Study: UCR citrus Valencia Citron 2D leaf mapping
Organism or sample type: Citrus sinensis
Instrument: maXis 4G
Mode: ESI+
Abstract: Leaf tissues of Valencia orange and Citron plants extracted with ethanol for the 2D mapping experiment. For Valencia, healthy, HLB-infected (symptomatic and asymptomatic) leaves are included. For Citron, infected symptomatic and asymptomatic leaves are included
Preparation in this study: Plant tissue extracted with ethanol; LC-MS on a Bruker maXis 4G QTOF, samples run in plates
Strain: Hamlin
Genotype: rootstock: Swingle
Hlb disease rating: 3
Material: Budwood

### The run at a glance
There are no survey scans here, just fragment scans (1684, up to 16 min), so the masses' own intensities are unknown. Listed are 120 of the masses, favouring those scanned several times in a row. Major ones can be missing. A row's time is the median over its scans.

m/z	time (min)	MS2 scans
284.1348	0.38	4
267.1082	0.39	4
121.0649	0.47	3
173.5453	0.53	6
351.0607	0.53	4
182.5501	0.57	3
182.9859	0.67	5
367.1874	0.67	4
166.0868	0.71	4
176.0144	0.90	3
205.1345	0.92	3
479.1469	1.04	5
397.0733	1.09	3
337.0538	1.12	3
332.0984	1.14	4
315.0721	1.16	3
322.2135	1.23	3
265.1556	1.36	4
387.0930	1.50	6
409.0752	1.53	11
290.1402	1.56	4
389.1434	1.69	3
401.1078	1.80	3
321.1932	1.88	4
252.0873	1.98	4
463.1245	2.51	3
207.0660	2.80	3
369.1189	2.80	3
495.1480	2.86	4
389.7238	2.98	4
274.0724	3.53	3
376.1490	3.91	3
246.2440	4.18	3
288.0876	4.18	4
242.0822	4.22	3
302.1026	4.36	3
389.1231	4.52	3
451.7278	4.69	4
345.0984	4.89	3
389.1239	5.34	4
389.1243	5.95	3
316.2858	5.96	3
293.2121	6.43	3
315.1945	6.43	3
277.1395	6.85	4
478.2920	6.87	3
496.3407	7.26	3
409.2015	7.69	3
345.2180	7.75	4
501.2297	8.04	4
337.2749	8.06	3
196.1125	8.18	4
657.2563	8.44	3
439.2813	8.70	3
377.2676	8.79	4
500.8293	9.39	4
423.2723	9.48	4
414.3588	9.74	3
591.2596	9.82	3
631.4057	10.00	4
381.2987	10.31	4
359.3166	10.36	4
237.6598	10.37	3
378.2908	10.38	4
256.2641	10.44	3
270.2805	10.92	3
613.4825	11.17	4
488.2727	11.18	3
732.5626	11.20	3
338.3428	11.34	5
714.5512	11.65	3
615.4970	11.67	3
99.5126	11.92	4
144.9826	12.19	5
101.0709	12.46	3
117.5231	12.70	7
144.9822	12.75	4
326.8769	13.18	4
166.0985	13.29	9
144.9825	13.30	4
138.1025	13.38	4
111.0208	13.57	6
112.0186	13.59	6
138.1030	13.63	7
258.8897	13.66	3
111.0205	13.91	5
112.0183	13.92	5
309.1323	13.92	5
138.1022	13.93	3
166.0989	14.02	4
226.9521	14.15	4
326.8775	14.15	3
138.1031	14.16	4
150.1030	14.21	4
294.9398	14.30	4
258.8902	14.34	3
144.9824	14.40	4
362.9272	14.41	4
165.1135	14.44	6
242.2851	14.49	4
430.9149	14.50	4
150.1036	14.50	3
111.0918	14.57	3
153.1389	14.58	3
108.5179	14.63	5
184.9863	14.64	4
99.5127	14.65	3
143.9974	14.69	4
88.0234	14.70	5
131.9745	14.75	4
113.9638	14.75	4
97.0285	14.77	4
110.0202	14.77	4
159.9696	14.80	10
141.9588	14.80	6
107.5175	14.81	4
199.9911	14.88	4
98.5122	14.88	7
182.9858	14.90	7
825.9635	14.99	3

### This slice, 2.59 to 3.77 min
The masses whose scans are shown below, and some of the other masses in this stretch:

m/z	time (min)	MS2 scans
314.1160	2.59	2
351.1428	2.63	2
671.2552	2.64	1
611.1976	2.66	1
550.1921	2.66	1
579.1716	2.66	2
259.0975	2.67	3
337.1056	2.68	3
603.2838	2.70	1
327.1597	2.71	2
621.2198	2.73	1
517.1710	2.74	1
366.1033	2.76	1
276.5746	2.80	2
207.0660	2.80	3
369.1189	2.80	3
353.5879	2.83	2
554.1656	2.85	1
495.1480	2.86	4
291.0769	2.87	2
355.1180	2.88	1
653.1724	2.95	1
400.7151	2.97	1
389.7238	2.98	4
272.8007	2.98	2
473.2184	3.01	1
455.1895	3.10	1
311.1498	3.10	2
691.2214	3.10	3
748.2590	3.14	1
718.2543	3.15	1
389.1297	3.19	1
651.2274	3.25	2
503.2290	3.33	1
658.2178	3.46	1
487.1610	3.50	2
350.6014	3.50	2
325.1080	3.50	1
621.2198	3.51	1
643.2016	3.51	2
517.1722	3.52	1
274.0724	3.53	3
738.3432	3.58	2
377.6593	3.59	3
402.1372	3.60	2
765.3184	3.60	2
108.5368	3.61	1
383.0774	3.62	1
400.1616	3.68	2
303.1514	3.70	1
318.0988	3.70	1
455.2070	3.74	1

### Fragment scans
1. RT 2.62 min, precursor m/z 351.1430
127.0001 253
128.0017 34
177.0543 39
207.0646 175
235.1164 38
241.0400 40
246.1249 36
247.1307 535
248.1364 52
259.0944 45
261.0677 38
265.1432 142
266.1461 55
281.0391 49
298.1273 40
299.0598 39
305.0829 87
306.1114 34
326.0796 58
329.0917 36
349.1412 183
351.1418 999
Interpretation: Ion C16H24NaO7+, likely [M+Na]+ of C16H24O7; structure open. This scan alone may not settle the call. Estimated probability 0.87.
Annotated peaks: 127.0001 C3H4NaO4+; 177.0543 C10H9O3+; 207.0646 C11H11O4+; 235.1164 C10H19O6+; 351.1418 C16H24NaO7+ (precursor)

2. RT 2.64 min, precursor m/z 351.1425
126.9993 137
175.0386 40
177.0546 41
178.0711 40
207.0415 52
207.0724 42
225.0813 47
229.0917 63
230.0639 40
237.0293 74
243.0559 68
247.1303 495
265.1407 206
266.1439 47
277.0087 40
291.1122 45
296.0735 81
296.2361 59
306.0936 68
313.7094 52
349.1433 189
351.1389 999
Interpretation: Ion C16H24NaO7+, likely [M+Na]+ of C16H24O7; structure open. This scan alone may not settle the call. Estimated probability 0.90.
Annotated peaks: 126.9993 C3H4NaO4+; 175.0386 C10H7O3+; 177.0546 C10H9O3+; 265.1407 C13H22NaO4+ (C3H2O3 lost); 351.1389 C16H24NaO7+ (precursor)

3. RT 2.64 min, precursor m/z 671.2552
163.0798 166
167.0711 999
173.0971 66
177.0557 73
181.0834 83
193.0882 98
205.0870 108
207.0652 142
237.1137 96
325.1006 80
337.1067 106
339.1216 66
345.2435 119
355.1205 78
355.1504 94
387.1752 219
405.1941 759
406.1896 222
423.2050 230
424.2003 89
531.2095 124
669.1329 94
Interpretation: Tentative composition C31H43O16+. Estimated probability 0.81.
Annotated peaks: 167.0711 C9H11O3+; 173.0971 C12H13O+; 177.0557 C10H9O3+; 205.0870 C12H13O3+; 207.0652 C11H11O4+; 237.1137 C13H17O4+; 337.1067 C20H17O5+; 339.1216 C20H19O5+; 345.2435 C22H33O3+; 531.2095 C24H35O13+

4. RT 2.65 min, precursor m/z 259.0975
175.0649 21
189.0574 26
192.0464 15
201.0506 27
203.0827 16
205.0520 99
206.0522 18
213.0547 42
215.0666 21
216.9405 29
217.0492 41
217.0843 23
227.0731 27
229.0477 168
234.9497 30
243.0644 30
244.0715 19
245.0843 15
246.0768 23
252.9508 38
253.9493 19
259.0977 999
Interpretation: Ion C15H15O4+, likely [M+H]+ of C15H14O4; structure open.

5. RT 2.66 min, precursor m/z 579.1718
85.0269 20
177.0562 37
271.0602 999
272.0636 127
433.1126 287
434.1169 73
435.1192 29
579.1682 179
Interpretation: Tentatively Isorhoifolin, CC1OC(OCC2OC(Oc3cc(O)c4c(=O)cc(-c5ccc(O)cc5)oc4c3)C(O)C(O)C2O)C(O)C(O)C1O or a related isomer (C27H30O14, [M+H]+). Estimated probability 0.68.
Annotated peaks: 271.0602 C15H11O5+; 433.1126 C21H21O10+; 579.1682 C27H31O14+ (precursor)

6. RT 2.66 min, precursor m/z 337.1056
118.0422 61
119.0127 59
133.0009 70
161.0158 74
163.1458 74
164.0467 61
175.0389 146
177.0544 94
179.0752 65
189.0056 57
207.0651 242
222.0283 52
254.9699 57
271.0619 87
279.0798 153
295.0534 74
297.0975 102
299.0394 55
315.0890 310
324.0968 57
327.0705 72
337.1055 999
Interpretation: Tentative composition C18H18NaO5+. This scan alone may not settle the call.

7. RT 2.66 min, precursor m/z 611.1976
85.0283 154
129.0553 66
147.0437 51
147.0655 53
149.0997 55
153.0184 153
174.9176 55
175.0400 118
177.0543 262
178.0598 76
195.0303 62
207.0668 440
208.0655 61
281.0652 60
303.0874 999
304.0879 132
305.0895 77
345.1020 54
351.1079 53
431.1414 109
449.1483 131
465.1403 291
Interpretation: Tentatively Hesperidin, COc1ccc(C2CC(=O)c3c(O)cc(OC4OC(COC5OC(C)C(O)C(O)C5O)C(O)C(O)C4O)cc3O2)cc1O or a related isomer (C28H34O15, [M+H]+). Estimated probability 0.63. Likely class: Flavonoids.
Annotated peaks: 85.0283 C4H5O2+; 129.0553 C6H9O3+; 147.0437 C9H7O2+; 147.0655 C6H11O4+; 153.0184 C7H5O4+; 175.0400 C10H7O3+; 177.0543 C10H9O3+; 195.0303 C9H7O5+; 207.0668 C11H11O4+; 281.0652 C13H13O7+; 303.0874 C16H15O6+; 345.1020 C11H21O12+; 351.1079 C17H19O8+; 431.1414 C15H27O14+; 465.1403 C22H25O11+

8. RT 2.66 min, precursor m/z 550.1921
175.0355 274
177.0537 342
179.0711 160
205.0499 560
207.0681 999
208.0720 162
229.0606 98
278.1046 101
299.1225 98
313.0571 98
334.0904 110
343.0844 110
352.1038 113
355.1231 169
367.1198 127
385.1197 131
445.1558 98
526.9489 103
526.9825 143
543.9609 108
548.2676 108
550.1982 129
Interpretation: Tentative composition C26H32NO12+. Estimated probability 0.60.
Annotated peaks: 177.0537 C10H9O3+; 179.0711 C10H11O3+; 205.0499 C11H9O4+; 278.1046 C14H16NO5+; 313.0571 C13H13O9+; 334.0904 C16H16NO7+; 343.0844 C11H19O12+; 352.1038 C16H18NO8+; 355.1231 C13H23O11+

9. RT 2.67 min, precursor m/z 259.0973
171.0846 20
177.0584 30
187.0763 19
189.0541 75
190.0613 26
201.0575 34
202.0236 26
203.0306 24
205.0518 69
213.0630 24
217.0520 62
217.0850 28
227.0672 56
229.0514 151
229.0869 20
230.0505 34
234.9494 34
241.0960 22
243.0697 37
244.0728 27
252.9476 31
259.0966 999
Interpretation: Ion C15H15O4+, likely [M+H]+ of C15H14O4; structure open.

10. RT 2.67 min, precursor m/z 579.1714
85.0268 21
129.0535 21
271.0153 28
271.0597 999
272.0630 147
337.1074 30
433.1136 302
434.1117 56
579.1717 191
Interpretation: Tentatively Isorhoifolin, CC1OC(OCC2OC(Oc3cc(O)c4c(=O)cc(-c5ccc(O)cc5)oc4c3)C(O)C(O)C2O)C(O)C(O)C1O or a related isomer (C27H30O14, [M+H]+). Estimated probability 0.66.
Annotated peaks: 271.0597 C15H11O5+; 433.1136 C21H21O10+; 579.1717 C27H31O14+ (precursor)

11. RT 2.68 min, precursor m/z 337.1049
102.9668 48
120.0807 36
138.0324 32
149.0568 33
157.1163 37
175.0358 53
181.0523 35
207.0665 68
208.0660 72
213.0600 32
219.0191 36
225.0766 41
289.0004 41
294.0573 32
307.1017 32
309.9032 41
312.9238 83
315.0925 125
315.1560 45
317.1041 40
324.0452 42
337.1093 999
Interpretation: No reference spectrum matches. No formula scored well. Low-mass fragments fit 120.0807 C8H10N+. Possible markers: 120.0807 (phenylalanine immonium).

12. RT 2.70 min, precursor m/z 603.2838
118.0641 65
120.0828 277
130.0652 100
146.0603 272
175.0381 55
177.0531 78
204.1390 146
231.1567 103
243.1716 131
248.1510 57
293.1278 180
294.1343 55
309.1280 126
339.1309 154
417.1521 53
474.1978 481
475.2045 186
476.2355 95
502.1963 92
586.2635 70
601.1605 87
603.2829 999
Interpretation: Ion C33H39N4O7+, likely [M+H]+ of C33H38N4O7; structure open. This scan alone may not settle the call. Estimated probability 0.78.
Annotated peaks: 118.0641 C8H8N+; 130.0652 C9H8N+; 146.0603 C9H8NO+; 175.0381 C10H7O3+; 204.1390 C13H18NO+; 243.1716 C12H23N2O3+; 293.1278 C18H17N2O2+; 294.1343 C15H20NO5+; 309.1280 C23H17O+; 474.1978 C27H28N3O5+; 475.2045 C31H27N2O3+; 502.1963 C28H28N3O6+; 603.2829 C33H39N4O7+ (precursor)

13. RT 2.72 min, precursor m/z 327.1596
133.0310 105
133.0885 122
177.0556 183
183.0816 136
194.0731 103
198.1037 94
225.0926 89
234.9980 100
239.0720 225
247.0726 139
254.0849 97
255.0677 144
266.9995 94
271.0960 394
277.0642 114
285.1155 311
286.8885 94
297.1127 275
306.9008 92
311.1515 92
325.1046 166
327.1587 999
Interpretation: Tentative composition C20H23O4+.

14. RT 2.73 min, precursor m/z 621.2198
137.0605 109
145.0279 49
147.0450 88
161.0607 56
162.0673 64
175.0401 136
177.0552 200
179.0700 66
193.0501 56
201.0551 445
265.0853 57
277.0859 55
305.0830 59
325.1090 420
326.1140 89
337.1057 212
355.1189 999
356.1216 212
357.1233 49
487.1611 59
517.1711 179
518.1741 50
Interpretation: Tentatively COc1cc(C2Oc3c(OC)cc(C=CC(=O)OCC4OC(OC(C)(C)C(=O)O)C(O)C(O)C4O)cc3C2CO)ccc1O or a related isomer (C30H36O14, [M+H]+). Estimated probability 0.57. Likely class: 2-arylbenzofuran flavonoids.
Annotated peaks: 137.0605 C8H9O2+; 145.0279 C9H5O2+; 147.0450 C9H7O2+; 161.0607 C10H9O2+; 175.0401 C10H7O3+; 177.0552 C10H9O3+; 179.0700 C10H11O3+; 193.0501 C10H9O4+; 201.0551 C12H9O3+; 265.0853 C17H13O3+; 277.0859 C18H13O3+; 305.0830 C19H13O4+; 325.1090 C19H17O5+; 337.1057 C20H17O5+; 355.1189 C20H19O6+; 487.1611 C25H27O10+; 517.1711 C26H29O11+

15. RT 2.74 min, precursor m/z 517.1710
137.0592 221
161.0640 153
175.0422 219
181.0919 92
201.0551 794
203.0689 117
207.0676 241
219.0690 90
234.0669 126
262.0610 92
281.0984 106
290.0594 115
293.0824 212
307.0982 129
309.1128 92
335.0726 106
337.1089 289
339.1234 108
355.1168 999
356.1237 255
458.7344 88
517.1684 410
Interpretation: Tentative composition C26H29O11+. Estimated probability 0.84.
Annotated peaks: 137.0592 C8H9O2+; 201.0551 C12H9O3+; 203.0689 C12H11O3+; 293.0824 C18H13O4+; 307.0982 C19H15O4+; 309.1128 C19H17O4+; 337.1089 C20H17O5+; 339.1234 C20H19O5+; 355.1168 C20H19O6+; 517.1684 C26H29O11+ (precursor)

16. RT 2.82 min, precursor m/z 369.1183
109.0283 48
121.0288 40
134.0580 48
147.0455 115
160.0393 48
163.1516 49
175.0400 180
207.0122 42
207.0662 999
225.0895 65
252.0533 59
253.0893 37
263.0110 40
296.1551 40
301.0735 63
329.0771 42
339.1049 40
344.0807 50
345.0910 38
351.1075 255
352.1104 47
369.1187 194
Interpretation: Ion C17H21O9+, likely [M+H]+ of C17H20O9; structure open. Estimated probability 0.84.
Annotated peaks: 109.0283 C6H5O2+; 121.0288 C7H5O2+; 175.0400 C10H7O3+; 207.0122 C6H7O8+; 207.0662 C11H11O4+; 225.0895 C15H13O2+; 339.1049 C16H19O8+ (CH2O lost); 351.1075 C17H19O8+ (H2O lost); 369.1187 C17H21O9+ (precursor)
Structure candidates, most likely first: Sinapoylhexoside, COc1cc(C=CC(=O)OC2OC(CO)C(O)C(O)C2O)cc(OC)c1O as [M+H-H2O]+ 0.10; COC1OC(COC(=O)C=Cc2ccc3c(c2)OCO3)C(O)C(O)C1O as [M+H]+ 0.04; other 0.86

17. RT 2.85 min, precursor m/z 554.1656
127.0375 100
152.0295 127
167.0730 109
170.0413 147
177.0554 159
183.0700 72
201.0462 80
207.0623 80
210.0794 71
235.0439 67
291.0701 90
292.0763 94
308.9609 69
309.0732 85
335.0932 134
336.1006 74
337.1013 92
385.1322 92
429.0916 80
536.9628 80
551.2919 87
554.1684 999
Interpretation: Tentative composition C26H29NNaO11+. This ion alone may not settle the call. Estimated probability 0.54.
Annotated peaks: 170.0413 C5H9NNaO4+; 177.0554 C10H9O3+; 207.0623 C9H12NaO4+; 336.1006 C23H14NO2+; 554.1684 C26H29NNaO11+ (precursor)

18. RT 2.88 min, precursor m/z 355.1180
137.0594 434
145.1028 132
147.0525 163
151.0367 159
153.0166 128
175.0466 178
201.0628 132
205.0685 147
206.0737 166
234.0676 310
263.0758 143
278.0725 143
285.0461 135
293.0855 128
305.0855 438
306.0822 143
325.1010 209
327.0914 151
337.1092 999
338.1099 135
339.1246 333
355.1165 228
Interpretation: Tentative composition C20H19O6+. Some main peaks are unassigned, so the spectrum may be mixed.

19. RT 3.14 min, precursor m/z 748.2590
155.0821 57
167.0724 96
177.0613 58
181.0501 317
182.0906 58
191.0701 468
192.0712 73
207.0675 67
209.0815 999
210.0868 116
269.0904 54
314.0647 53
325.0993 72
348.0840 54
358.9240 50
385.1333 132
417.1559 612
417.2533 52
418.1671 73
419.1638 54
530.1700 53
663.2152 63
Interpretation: Tentative composition C32H46NO19+. This scan alone may not settle the call. Estimated probability 0.68.
Annotated peaks: 181.0501 C9H9O4+; 191.0701 C11H11O3+; 209.0815 C11H13O4+; 314.0647 C16H12NO6+; 385.1333 C14H25O12+; 417.1559 C22H25O8+; 530.1700 C19H32NO16+; 663.2152 C28H39O18+ (C4H7NO lost)

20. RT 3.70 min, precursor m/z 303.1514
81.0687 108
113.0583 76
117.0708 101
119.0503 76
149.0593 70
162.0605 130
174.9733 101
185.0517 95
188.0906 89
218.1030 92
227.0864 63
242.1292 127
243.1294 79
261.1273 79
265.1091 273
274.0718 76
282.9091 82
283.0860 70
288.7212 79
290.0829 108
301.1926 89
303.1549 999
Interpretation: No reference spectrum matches. No formula scored well. Neutral losses: C2H4O2 to 243.1294. Low-mass fragments fit 117.0708 C9H9+.

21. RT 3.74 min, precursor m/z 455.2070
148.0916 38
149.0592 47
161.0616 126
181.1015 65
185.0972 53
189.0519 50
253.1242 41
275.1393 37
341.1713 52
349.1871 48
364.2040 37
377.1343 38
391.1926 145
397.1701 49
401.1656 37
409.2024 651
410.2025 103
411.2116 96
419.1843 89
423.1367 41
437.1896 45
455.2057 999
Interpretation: Tentative composition C26H31O7+. Estimated probability 0.82.
Annotated peaks: 149.0592 C9H9O2+; 181.1015 C14H13+; 185.0972 C13H13O+; 253.1242 C17H17O2+; 341.1713 C21H25O4+; 391.1926 C25H27O4+ (CH2O2 + H2O lost); 409.2024 C25H29O5+ (CH2O2 lost); 419.1843 C26H27O5+ (2 H2O lost); 455.2057 C26H31O7+ (precursor)

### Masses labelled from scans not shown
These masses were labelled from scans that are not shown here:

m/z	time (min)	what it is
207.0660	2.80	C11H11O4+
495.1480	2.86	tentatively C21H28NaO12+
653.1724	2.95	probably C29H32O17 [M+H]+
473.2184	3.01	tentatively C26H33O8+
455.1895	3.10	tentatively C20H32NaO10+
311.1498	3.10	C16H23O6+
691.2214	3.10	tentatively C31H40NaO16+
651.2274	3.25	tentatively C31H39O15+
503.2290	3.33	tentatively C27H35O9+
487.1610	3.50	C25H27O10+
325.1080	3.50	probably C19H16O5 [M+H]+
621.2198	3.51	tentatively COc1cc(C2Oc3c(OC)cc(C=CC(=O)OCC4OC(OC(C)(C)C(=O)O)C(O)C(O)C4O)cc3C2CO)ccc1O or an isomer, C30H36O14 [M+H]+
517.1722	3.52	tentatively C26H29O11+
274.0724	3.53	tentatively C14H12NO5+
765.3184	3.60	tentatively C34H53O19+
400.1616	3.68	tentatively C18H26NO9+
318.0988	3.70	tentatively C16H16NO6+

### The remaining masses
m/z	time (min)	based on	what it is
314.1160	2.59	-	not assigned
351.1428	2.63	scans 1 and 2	probably C16H24O7 [M+Na]+
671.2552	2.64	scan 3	tentatively C31H43O16+
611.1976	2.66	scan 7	tentatively Hesperidin or an isomer, C28H34O15 [M+H]+
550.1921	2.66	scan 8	tentatively C26H32NO12+
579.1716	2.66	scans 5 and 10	tentatively Isorhoifolin or an isomer, C27H30O14 [M+H]+
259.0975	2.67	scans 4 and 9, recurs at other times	probably C15H14O4 [M+H]+ (perhaps background, or a peak's tail)
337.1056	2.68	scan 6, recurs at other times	tentatively C18H18NaO5+ (perhaps background, or a peak's tail)
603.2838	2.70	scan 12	probably C33H38N4O7 [M+H]+
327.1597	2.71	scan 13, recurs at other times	tentatively C20H23O4+ (perhaps background, or a peak's tail)
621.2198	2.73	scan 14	tentatively COc1cc(C2Oc3c(OC)cc(C=CC(=O)OCC4OC(OC(C)(C)C(=O)O)C(O)C(O)C4O)cc3C2CO)ccc1O or an isomer, C30H36O14 [M+H]+
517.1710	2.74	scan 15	tentatively C26H29O11+
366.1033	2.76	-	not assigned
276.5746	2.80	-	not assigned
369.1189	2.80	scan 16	probably C17H20O9 [M+H]+
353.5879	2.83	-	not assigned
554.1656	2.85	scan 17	tentatively C26H29NNaO11+
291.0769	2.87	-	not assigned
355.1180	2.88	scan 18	tentatively C20H19O6+ (the spectrum may be mixed)
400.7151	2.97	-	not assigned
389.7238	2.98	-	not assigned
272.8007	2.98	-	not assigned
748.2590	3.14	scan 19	tentatively C32H46NO19+
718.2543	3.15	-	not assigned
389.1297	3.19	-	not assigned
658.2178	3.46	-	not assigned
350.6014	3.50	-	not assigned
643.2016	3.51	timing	probably [M+Na]+ of the molecule that gives 621.2198 (C30H36O14)
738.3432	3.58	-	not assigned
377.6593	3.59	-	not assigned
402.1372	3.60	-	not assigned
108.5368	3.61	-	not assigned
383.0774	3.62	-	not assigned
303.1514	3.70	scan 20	not assigned
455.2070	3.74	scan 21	tentatively C26H31O7+

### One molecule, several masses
- At 3.51 min, 2 masses probably come from one molecule, tentatively COc1cc(C2Oc3c(OC)cc(C=CC(=O)OCC4OC(OC(C)(C)C(=O)O)C(O)C(O)C4O)cc3C2CO)ccc1O or an isomer (C30H36O14): 621.2198 [M+H]+ and 643.2016 [M+Na]+.